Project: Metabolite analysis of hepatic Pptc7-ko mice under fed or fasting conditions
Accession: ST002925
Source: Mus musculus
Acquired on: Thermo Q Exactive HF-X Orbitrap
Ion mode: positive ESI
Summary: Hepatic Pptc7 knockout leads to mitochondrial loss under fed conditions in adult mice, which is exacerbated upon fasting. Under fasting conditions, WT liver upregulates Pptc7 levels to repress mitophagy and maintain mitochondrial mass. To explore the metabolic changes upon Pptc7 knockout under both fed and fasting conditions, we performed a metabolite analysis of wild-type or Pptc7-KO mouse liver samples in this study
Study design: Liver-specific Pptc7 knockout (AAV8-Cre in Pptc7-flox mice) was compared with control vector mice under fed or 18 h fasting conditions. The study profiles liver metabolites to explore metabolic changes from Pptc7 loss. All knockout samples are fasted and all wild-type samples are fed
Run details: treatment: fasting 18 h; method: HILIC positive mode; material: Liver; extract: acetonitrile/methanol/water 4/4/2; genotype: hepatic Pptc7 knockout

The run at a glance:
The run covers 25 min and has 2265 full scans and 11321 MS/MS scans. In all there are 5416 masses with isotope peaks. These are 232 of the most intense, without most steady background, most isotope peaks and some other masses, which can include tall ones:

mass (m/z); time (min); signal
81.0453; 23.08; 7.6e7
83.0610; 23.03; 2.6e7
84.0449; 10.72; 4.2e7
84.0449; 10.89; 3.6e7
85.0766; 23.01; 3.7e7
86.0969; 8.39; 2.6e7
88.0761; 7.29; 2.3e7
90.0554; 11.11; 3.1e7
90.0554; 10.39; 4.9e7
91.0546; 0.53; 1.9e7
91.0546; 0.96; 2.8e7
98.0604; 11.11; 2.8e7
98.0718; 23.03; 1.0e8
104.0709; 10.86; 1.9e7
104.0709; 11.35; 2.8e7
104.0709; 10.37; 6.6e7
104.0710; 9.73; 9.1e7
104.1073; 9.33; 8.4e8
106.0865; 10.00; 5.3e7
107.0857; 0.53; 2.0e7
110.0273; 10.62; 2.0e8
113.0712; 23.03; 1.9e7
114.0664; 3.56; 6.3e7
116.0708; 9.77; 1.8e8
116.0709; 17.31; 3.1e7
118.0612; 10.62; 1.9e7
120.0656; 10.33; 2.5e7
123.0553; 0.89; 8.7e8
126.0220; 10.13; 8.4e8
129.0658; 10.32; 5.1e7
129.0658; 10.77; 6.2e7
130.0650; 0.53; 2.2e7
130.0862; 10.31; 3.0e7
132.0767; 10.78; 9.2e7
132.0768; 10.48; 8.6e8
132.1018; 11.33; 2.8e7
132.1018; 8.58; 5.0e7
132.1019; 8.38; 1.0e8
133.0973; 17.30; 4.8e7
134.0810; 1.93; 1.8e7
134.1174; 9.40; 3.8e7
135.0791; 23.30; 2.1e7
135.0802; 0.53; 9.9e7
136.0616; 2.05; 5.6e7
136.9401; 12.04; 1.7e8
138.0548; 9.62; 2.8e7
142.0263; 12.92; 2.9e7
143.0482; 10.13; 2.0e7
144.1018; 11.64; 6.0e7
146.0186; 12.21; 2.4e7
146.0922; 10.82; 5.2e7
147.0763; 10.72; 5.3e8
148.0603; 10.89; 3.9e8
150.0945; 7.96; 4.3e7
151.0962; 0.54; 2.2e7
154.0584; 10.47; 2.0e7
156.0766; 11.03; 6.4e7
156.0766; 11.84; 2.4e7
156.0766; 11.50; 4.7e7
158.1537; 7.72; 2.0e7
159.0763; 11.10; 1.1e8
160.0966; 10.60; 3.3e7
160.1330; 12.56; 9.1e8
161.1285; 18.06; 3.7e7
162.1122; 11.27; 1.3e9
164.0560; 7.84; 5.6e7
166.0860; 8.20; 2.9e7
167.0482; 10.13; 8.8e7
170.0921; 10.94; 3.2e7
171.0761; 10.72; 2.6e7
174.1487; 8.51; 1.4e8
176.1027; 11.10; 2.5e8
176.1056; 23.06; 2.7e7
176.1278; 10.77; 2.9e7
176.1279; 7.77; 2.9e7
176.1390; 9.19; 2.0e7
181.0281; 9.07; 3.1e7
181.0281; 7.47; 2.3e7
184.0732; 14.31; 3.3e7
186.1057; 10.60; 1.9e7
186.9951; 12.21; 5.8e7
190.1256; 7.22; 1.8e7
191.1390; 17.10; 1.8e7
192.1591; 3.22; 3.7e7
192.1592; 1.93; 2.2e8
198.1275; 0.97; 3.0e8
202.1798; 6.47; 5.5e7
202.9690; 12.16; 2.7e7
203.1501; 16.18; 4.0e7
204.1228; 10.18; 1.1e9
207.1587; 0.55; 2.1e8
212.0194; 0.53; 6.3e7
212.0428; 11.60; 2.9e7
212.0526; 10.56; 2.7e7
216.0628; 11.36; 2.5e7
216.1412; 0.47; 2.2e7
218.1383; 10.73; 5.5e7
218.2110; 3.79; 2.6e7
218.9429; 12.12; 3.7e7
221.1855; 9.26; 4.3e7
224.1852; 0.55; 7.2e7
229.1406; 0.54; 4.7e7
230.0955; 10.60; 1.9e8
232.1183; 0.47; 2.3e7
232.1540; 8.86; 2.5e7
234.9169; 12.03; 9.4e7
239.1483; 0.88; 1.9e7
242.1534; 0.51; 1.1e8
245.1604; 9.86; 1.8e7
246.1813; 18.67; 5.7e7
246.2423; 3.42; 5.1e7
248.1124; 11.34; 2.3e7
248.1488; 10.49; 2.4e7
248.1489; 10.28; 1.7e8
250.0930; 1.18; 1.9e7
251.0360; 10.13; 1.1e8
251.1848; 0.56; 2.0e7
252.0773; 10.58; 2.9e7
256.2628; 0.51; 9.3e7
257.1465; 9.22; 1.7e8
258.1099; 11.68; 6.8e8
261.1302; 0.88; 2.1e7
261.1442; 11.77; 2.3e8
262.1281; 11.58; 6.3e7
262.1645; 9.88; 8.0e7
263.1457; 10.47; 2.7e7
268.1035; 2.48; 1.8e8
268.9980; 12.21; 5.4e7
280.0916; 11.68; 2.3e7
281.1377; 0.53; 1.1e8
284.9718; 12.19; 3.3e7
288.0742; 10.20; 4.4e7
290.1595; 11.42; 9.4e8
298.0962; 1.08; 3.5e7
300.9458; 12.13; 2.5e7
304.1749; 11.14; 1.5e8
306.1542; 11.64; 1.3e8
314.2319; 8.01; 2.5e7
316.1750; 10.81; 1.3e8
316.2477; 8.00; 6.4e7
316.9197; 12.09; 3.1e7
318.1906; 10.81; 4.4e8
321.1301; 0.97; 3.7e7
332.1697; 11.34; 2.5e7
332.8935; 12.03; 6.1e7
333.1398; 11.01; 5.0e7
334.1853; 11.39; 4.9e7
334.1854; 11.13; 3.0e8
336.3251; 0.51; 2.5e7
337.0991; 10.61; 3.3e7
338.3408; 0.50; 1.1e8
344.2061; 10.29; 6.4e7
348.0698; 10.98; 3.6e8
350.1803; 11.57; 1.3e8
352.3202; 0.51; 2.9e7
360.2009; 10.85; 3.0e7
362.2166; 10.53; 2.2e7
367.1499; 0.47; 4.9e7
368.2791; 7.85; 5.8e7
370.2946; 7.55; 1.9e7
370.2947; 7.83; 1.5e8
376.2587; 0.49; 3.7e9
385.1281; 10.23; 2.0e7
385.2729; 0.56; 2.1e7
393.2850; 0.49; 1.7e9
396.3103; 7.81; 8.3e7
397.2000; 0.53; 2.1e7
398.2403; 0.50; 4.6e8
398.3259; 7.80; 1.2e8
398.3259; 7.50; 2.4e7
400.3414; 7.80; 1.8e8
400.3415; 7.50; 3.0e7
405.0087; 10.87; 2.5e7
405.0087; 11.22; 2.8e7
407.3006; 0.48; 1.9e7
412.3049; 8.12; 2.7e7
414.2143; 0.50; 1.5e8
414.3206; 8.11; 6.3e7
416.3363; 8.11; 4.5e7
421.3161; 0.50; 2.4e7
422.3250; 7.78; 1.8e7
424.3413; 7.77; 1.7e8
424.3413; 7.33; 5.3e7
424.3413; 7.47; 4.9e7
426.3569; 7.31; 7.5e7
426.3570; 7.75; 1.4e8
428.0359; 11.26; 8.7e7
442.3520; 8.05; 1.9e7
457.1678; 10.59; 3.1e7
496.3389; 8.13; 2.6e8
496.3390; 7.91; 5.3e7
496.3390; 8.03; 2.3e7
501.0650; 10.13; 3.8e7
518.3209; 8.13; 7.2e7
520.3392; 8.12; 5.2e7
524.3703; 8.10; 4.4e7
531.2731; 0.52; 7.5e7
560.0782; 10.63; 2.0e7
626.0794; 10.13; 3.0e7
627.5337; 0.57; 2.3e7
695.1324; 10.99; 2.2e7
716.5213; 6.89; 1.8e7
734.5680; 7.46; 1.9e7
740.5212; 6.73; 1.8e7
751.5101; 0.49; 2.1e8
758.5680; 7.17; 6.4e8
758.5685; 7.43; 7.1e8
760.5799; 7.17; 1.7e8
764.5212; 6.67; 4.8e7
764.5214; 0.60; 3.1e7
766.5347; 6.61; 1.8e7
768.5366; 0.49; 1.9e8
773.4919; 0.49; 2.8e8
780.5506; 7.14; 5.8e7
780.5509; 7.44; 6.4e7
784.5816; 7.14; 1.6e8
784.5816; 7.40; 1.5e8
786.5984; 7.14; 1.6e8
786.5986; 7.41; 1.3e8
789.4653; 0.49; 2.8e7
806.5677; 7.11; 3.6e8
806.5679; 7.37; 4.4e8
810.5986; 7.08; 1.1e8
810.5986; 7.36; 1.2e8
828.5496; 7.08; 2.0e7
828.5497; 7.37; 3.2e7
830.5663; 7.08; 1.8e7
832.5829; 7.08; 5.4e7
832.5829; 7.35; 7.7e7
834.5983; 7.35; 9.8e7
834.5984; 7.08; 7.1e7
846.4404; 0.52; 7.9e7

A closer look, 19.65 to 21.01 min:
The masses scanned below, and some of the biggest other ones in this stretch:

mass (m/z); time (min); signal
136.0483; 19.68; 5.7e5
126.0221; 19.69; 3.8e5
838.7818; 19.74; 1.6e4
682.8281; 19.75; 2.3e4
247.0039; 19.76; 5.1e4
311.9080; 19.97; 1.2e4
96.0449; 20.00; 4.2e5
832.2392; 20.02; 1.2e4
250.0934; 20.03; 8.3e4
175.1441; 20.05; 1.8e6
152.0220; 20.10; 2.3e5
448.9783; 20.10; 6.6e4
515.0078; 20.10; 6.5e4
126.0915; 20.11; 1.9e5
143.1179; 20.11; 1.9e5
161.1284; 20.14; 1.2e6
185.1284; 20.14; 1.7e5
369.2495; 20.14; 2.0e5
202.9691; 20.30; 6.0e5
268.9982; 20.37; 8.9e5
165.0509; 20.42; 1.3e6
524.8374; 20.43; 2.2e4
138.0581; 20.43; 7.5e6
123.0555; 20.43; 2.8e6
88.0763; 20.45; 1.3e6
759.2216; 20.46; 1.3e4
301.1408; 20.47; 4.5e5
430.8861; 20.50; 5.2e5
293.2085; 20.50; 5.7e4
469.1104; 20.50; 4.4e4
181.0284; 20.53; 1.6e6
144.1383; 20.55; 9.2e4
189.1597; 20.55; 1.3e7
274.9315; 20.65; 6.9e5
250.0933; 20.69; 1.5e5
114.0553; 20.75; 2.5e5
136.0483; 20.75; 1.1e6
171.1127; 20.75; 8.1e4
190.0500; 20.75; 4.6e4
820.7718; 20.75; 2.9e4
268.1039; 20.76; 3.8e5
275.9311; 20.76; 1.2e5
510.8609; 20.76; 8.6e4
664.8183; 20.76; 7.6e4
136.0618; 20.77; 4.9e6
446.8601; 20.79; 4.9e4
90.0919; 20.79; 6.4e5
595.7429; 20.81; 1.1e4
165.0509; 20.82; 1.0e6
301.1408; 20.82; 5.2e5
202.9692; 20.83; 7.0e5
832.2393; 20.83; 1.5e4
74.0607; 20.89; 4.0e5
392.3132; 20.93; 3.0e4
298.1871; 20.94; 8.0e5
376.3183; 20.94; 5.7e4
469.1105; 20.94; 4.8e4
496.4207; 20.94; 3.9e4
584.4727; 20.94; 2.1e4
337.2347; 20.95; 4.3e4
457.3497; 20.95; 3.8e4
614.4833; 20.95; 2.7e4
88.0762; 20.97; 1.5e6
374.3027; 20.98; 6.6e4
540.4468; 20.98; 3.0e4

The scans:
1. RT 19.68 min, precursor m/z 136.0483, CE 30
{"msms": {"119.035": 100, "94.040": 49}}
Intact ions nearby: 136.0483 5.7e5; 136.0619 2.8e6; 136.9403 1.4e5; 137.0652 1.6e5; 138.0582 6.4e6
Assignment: Tentative composition C4H7N3NaO+. This ion alone may not settle the call. The spectrum may be mixed.

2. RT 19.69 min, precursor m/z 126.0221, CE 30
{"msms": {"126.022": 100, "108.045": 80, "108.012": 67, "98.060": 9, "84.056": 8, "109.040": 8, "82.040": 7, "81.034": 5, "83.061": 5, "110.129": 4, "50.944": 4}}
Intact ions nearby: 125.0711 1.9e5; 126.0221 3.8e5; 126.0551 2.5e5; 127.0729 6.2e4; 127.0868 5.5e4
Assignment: Tentatively Taurine, NCCS(=O)(=O)O (C2H7NO3S, [M+H]+). The spectrum may be mixed.

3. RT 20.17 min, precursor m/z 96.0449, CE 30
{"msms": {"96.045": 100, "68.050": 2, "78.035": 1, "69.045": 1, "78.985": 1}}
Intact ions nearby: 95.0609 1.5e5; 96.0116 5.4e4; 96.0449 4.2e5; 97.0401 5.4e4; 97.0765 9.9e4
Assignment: Ion formula C5H6NO+; adduct and structure open.
Fragment ions:
- 68.050 C4H6N+ (CO lost)
- 78.035 C5H4N+ (H2O lost)
- 96.045 C5H6NO+ precursor
Ranked candidates for C5H5NO [M+H]+:
- 4-Pyridinol, O=c1cc[nH]cc1 17%
- 2-Pyridone, O=c1cccc[nH]1 6%
- 3-methylidene-1H-pyrrol-2-one, C=C1C=CNC1=O 4%
- 3-hydroxypyridine, Oc1cccnc1 4%
- other 69%

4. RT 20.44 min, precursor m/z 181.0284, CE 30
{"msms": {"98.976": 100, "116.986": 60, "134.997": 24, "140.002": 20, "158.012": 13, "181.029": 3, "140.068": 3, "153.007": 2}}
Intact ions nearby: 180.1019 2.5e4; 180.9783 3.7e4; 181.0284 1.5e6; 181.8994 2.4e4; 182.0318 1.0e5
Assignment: Probably not a sample metabolite as such: calcium adduct ion, CaC6H9N2O2+.

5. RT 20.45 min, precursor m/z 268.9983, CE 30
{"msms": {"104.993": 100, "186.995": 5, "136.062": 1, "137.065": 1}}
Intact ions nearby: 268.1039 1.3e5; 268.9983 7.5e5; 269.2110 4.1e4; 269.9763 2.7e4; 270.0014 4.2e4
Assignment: Probably not a sample metabolite as such: salt cluster ion, C6H9O6Na4+.

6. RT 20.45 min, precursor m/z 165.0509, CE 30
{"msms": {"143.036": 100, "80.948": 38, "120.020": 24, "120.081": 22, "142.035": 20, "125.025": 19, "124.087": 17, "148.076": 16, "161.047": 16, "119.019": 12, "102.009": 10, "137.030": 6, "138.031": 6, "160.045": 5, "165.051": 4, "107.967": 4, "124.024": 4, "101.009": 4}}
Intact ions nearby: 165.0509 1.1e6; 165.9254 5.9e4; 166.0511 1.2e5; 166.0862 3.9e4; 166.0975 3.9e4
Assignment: Probably not a sample metabolite as such: magnesium adduct ion, MgC6H9N2O2+. A better scan would help confirm this.

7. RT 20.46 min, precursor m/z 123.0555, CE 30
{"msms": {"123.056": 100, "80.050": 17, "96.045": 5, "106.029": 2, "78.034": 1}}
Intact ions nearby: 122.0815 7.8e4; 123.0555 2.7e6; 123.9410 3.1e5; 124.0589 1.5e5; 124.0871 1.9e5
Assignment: Tentatively Nicotinamide, NC(=O)c1cccnc1 (C6H6N2O, [M+H]+). Likely class: Pyridines and derivatives.
Fragment ions:
- 80.050 C5H6N+ (HNCO lost)
- 96.045 C5H6NO+ (HCN lost)
- 106.029 C6H4NO+ (NH3 lost)
- 123.056 C6H7N2O+ precursor
Ranked candidates for C6H6N2O [M+H]+:
- Nicotinamide, NC(=O)c1cccnc1 64%
- other 36%

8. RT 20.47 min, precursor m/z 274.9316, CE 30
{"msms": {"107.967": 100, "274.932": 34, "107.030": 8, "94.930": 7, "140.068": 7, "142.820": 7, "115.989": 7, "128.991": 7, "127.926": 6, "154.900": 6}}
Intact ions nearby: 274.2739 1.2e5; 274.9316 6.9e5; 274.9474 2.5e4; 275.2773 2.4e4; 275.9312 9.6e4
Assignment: Reads as inorganic or metal-containing ion.

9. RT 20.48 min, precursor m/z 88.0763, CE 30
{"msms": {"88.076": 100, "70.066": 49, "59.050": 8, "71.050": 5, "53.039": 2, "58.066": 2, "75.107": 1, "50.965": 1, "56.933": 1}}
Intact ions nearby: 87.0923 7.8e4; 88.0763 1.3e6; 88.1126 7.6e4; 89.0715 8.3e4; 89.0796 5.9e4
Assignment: Likely formula C4H9NO ([M+H]+, ion C4H10NO+).
Fragment ions:
- 53.039 C4H5+ (H2O + NH3 lost)
- 59.050 C3H7O+ (CH3N lost)
- 70.066 C4H8N+ (H2O lost)
- 71.050 C4H7O+ (NH3 lost)
- 88.076 C4H10NO+ precursor
Ranked candidates for C4H9NO [M+H]+:
- 3-aminobut-3-en-2-ol, C=C(N)C(C)O 12%
- 1-aminobut-3-en-1-ol, C=CCC(N)O 4%
- 2-methylazetidin-2-ol, CC1(O)CCN1 4%
- other 80%

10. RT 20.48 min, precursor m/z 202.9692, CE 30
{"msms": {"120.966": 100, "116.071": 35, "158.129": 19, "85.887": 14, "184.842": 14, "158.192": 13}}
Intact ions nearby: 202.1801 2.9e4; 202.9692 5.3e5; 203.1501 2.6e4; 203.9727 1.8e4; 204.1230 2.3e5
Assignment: Probably not a sample metabolite as such: salt cluster ion, C2H6O6PNa2+.

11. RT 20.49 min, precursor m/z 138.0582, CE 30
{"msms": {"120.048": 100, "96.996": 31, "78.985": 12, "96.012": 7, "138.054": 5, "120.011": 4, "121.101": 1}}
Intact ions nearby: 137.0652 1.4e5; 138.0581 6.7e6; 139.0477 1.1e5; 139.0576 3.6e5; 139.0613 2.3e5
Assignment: Precursor loses H2O to 120.048, C3H9N to 78.985.

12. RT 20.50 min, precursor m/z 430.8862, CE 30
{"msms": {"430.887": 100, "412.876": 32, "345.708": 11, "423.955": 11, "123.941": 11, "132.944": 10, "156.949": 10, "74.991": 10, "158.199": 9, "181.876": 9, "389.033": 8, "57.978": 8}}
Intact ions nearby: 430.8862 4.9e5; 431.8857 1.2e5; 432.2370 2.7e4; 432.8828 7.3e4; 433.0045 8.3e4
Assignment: Reads as inorganic or metal-containing ion.

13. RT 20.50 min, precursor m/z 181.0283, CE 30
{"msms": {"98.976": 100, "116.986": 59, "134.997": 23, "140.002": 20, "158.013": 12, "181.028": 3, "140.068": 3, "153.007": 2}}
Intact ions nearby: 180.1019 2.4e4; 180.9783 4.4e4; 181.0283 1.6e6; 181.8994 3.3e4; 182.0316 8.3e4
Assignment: Probably not a sample metabolite as such: calcium adduct ion, CaC6H9N2O2+.

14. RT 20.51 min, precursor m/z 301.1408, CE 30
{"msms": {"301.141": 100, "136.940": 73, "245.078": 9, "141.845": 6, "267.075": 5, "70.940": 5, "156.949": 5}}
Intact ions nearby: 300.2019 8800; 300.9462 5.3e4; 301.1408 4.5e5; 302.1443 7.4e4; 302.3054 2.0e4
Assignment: Tentative composition C16H22NaO4+.

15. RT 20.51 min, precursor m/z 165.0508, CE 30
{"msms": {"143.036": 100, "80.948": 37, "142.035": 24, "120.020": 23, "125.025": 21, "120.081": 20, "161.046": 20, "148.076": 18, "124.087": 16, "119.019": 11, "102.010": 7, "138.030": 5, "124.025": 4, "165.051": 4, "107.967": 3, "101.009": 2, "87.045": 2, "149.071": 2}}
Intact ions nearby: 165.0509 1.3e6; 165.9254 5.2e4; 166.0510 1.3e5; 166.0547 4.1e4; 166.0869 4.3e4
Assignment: Probably not a sample metabolite as such: magnesium adduct ion, MgC6H9N2O2+. A better scan would help confirm this.

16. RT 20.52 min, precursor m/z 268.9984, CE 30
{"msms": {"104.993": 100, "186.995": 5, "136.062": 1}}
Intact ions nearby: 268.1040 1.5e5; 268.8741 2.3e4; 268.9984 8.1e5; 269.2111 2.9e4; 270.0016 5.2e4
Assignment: Probably not a sample metabolite as such: salt cluster ion, C6H9O6Na4+.

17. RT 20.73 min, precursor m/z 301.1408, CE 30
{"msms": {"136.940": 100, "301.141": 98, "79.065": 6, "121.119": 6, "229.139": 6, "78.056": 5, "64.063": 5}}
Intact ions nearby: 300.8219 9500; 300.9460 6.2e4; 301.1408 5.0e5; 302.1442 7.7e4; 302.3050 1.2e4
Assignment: Tentative composition C16H22NaO4+. A better scan would help confirm this.

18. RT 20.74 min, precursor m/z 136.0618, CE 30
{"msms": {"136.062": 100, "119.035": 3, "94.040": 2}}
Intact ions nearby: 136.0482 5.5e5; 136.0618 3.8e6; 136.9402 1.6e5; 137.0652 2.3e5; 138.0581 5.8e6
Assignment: Ion formula C5H6N5+; adduct and structure open.
Fragment ions:
- 94.040 C4H4N3+ (CH2N2 lost)
- 119.035 C5H3N4+ (NH3 lost)
- 136.062 C5H6N5+ precursor

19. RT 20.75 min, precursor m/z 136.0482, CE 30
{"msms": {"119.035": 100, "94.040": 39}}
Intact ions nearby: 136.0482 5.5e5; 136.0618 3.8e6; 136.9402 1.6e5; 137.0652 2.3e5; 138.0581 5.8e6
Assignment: Ion formula C4H7N3NaO+; adduct and structure open. This ion alone may not settle the call. The spectrum may be mixed.

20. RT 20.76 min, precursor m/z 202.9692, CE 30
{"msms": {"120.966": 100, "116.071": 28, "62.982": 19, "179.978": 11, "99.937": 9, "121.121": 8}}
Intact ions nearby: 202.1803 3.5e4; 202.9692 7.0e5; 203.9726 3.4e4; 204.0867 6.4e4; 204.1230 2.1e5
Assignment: Probably not a sample metabolite as such: salt cluster ion, C2H6O6PNa2+.

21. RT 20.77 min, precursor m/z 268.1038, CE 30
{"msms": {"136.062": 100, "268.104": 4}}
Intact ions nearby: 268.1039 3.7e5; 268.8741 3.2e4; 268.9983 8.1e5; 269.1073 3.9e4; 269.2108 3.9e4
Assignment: Ion formula C10H14N5O4+; adduct and structure open. A better scan would help confirm this.
Fragment ions:
- 136.062 C5H6N5+
- 268.104 C10H14N5O4+ precursor
Ranked candidates for C10H13N5O4 [M+H]+:
- 2-(hydroxymethyl)-5-(2-imino-1H-purin-9-yl)oxolane-3,4-diol, N=c1nc2c(c[nH]1)ncn2C1OC(CO)C(O)C1O 20%
- Adenosine, Nc1ncnc2c1ncn2C1OC(CO)C(O)C1O 6%
- Nc1nncc2c1ncn2C1OC(CO)C(O)C1O 6%
- 2-(6-aminopurin-9-yl)-5-methoxyoxolane-3,4-diol, COC1OC(n2cnc3c(N)ncnc32)C(O)C1O 5%
- other 63%

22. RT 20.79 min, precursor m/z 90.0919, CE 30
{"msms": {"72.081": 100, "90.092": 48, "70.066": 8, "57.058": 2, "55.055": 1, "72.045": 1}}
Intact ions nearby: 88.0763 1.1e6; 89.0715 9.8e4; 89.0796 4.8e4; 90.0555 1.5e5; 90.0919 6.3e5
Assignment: Likely formula C4H11NO ([M+H]+, ion C4H12NO+).
Fragment ions:
- 72.081 C4H10N+ (H2O lost)
- 90.092 C4H12NO+ precursor
Ranked candidates for C4H11NO [M+H]+:
- Dimethylethanolamine, CN(C)CCO 48%
- 2-(ethylamino)ethanol, CCNCCO 4%
- other 48%

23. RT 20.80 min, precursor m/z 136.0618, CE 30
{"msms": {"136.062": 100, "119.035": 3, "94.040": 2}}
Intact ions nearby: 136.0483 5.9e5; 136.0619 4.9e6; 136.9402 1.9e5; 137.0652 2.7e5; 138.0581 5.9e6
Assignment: Ion formula C5H6N5+; adduct and structure open.
Fragment ions:
- 94.040 C4H4N3+ (CH2N2 lost)
- 119.035 C5H3N4+ (NH3 lost)
- 136.062 C5H6N5+ precursor

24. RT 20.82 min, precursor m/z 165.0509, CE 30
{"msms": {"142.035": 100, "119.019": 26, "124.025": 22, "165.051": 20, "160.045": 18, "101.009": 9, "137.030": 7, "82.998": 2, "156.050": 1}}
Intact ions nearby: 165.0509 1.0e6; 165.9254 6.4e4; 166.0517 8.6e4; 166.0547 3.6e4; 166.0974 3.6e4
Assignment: Probably not a sample metabolite as such: magnesium adduct ion, MgC6H9N2O2+.

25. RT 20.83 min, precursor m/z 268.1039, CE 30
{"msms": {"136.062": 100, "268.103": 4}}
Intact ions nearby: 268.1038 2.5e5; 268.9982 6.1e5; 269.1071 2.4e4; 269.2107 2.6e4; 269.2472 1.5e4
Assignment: Ion formula C10H14N5O4+; adduct and structure open. A better scan would help confirm this.
Fragment ions:
- 136.062 C5H6N5+
- 268.103 C10H14N5O4+ precursor
Ranked candidates for C10H13N5O4 [M+H]+:
- Adenosine, Nc1ncnc2c1ncn2C1OC(CO)C(O)C1O 25%
- 2-(hydroxymethyl)-5-(2-imino-1H-purin-9-yl)oxolane-3,4-diol, N=c1nc2c(c[nH]1)ncn2C1OC(CO)C(O)C1O 7%
- 2-(6-aminopurin-9-yl)-5-methoxyoxolane-3,4-diol, COC1OC(n2cnc3c(N)ncnc32)C(O)C1O 5%
- other 63%

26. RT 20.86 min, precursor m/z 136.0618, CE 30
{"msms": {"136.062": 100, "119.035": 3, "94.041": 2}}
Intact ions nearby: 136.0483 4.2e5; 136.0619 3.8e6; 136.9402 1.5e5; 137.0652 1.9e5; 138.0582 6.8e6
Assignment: Ion formula C5H6N5+; adduct and structure open.
Fragment ions:
- 94.041 C4H4N3+ (CH2N2 lost)
- 119.035 C5H3N4+ (NH3 lost)
- 136.062 C5H6N5+ precursor

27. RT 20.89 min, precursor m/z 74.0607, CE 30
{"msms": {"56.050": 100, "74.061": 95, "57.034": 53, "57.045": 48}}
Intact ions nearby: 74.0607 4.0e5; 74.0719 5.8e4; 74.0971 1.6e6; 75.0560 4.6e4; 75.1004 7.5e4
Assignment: Tentative composition C3H8NO+. The spectrum may be mixed.
Fragment ions:
- 56.050 C3H6N+ (H2O lost)
- 57.034 C3H5O+ (NH3 lost)
- 74.061 C3H8NO+ precursor
Ranked candidates for C3H7NO [M+H]+:
- 2-aminoprop-2-en-1-ol, C=C(N)CO 9%
- N-Methylacetamide, CNC(C)=O 8%
- Propanamide, CCC(N)=O 7%
- Aminoacetone, CC(=O)CN 6%
- 3-aminoprop-2-en-1-ol, NC=CCO 6%
- other 64%

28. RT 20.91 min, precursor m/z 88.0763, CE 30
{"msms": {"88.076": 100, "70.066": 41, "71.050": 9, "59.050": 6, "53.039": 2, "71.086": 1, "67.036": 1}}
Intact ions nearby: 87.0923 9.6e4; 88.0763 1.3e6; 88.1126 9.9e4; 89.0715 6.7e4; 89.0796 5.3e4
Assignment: Likely formula C4H9NO ([M+H]+, ion C4H10NO+).
Fragment ions:
- 53.039 C4H5+ (H2O + NH3 lost)
- 59.050 C3H7O+ (CH3N lost)
- 70.066 C4H8N+ (H2O lost)
- 71.050 C4H7O+ (NH3 lost)
- 88.076 C4H10NO+ precursor
Ranked candidates for C4H9NO [M+H]+:
- 3-aminobut-3-en-2-ol, C=C(N)C(C)O 12%
- 1-aminobut-3-en-1-ol, C=CCC(N)O 4%
- 2-methylazetidin-2-ol, CC1(O)CCN1 4%
- other 80%

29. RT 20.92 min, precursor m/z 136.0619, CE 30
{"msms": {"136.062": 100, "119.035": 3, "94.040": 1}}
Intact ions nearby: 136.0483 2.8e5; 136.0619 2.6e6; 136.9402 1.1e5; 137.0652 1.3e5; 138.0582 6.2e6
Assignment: Ion formula C5H6N5+; adduct and structure open.
Fragment ions:
- 94.040 C4H4N3+ (CH2N2 lost)
- 119.035 C5H3N4+ (NH3 lost)
- 136.062 C5H6N5+ precursor

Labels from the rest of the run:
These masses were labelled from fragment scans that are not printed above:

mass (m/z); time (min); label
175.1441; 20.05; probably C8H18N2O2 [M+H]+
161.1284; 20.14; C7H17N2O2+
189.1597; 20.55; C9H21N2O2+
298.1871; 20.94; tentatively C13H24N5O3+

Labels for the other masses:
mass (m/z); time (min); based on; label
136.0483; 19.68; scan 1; tentatively C4H7N3NaO+ (the spectrum may be mixed)
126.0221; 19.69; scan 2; tentatively Taurine, C2H7NO3S [M+H]+ (the spectrum may be mixed)
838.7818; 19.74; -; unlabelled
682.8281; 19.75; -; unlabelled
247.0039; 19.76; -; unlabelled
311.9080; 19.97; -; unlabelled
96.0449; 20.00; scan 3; C5H6NO+
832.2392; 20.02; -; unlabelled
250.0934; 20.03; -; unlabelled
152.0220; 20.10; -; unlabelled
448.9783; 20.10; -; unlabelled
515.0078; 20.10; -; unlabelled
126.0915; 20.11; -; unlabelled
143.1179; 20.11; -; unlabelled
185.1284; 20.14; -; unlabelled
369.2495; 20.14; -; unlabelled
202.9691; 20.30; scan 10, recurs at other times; probably a salt cluster ion (perhaps background, or a peak's tail)
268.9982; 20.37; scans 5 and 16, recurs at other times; probably a salt cluster ion (perhaps background, or a peak's tail)
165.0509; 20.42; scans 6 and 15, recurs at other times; probably a magnesium adduct ion (perhaps background, or a peak's tail)
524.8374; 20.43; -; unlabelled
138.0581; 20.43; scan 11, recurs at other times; unlabelled (perhaps background, or a peak's tail)
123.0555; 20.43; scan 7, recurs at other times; tentatively Nicotinamide, C6H6N2O [M+H]+ (perhaps background, or a peak's tail)
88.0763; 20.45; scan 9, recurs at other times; probably C4H9NO [M+H]+ (perhaps background, or a peak's tail)
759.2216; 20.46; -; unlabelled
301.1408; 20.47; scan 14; tentatively C16H22NaO4+
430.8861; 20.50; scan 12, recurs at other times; probably an inorganic or metal-containing ion (perhaps background, or a peak's tail)
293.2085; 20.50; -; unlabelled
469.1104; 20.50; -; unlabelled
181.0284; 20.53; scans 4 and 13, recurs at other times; probably a calcium adduct ion (perhaps background, or a peak's tail)
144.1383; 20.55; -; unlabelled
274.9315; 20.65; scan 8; probably an inorganic or metal-containing ion
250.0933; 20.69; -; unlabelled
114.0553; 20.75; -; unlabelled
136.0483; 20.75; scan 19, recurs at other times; probably C4H7N3NaO+ (the spectrum may be mixed) (perhaps background, or a peak's tail)
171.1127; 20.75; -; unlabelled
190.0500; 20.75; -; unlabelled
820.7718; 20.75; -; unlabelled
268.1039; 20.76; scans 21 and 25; probably C10H14N5O4+
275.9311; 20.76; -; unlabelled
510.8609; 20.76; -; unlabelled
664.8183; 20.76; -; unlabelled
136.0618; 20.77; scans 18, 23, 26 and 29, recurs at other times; C5H6N5+ (perhaps background, or a peak's tail)
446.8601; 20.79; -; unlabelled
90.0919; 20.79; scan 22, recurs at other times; probably C4H11NO [M+H]+ (perhaps background, or a peak's tail)
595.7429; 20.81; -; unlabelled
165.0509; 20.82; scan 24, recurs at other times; probably a magnesium adduct ion (perhaps background, or a peak's tail)
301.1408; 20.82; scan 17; tentatively C16H22NaO4+
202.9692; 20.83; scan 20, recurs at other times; probably a salt cluster ion (perhaps background, or a peak's tail)
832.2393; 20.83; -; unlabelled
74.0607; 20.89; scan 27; tentatively C3H8NO+ (the spectrum may be mixed)
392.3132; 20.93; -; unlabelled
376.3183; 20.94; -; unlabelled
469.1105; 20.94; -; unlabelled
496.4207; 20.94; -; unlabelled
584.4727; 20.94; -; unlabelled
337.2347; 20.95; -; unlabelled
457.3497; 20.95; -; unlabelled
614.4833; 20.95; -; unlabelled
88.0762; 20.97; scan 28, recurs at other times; probably C4H9NO [M+H]+ (perhaps background, or a peak's tail)
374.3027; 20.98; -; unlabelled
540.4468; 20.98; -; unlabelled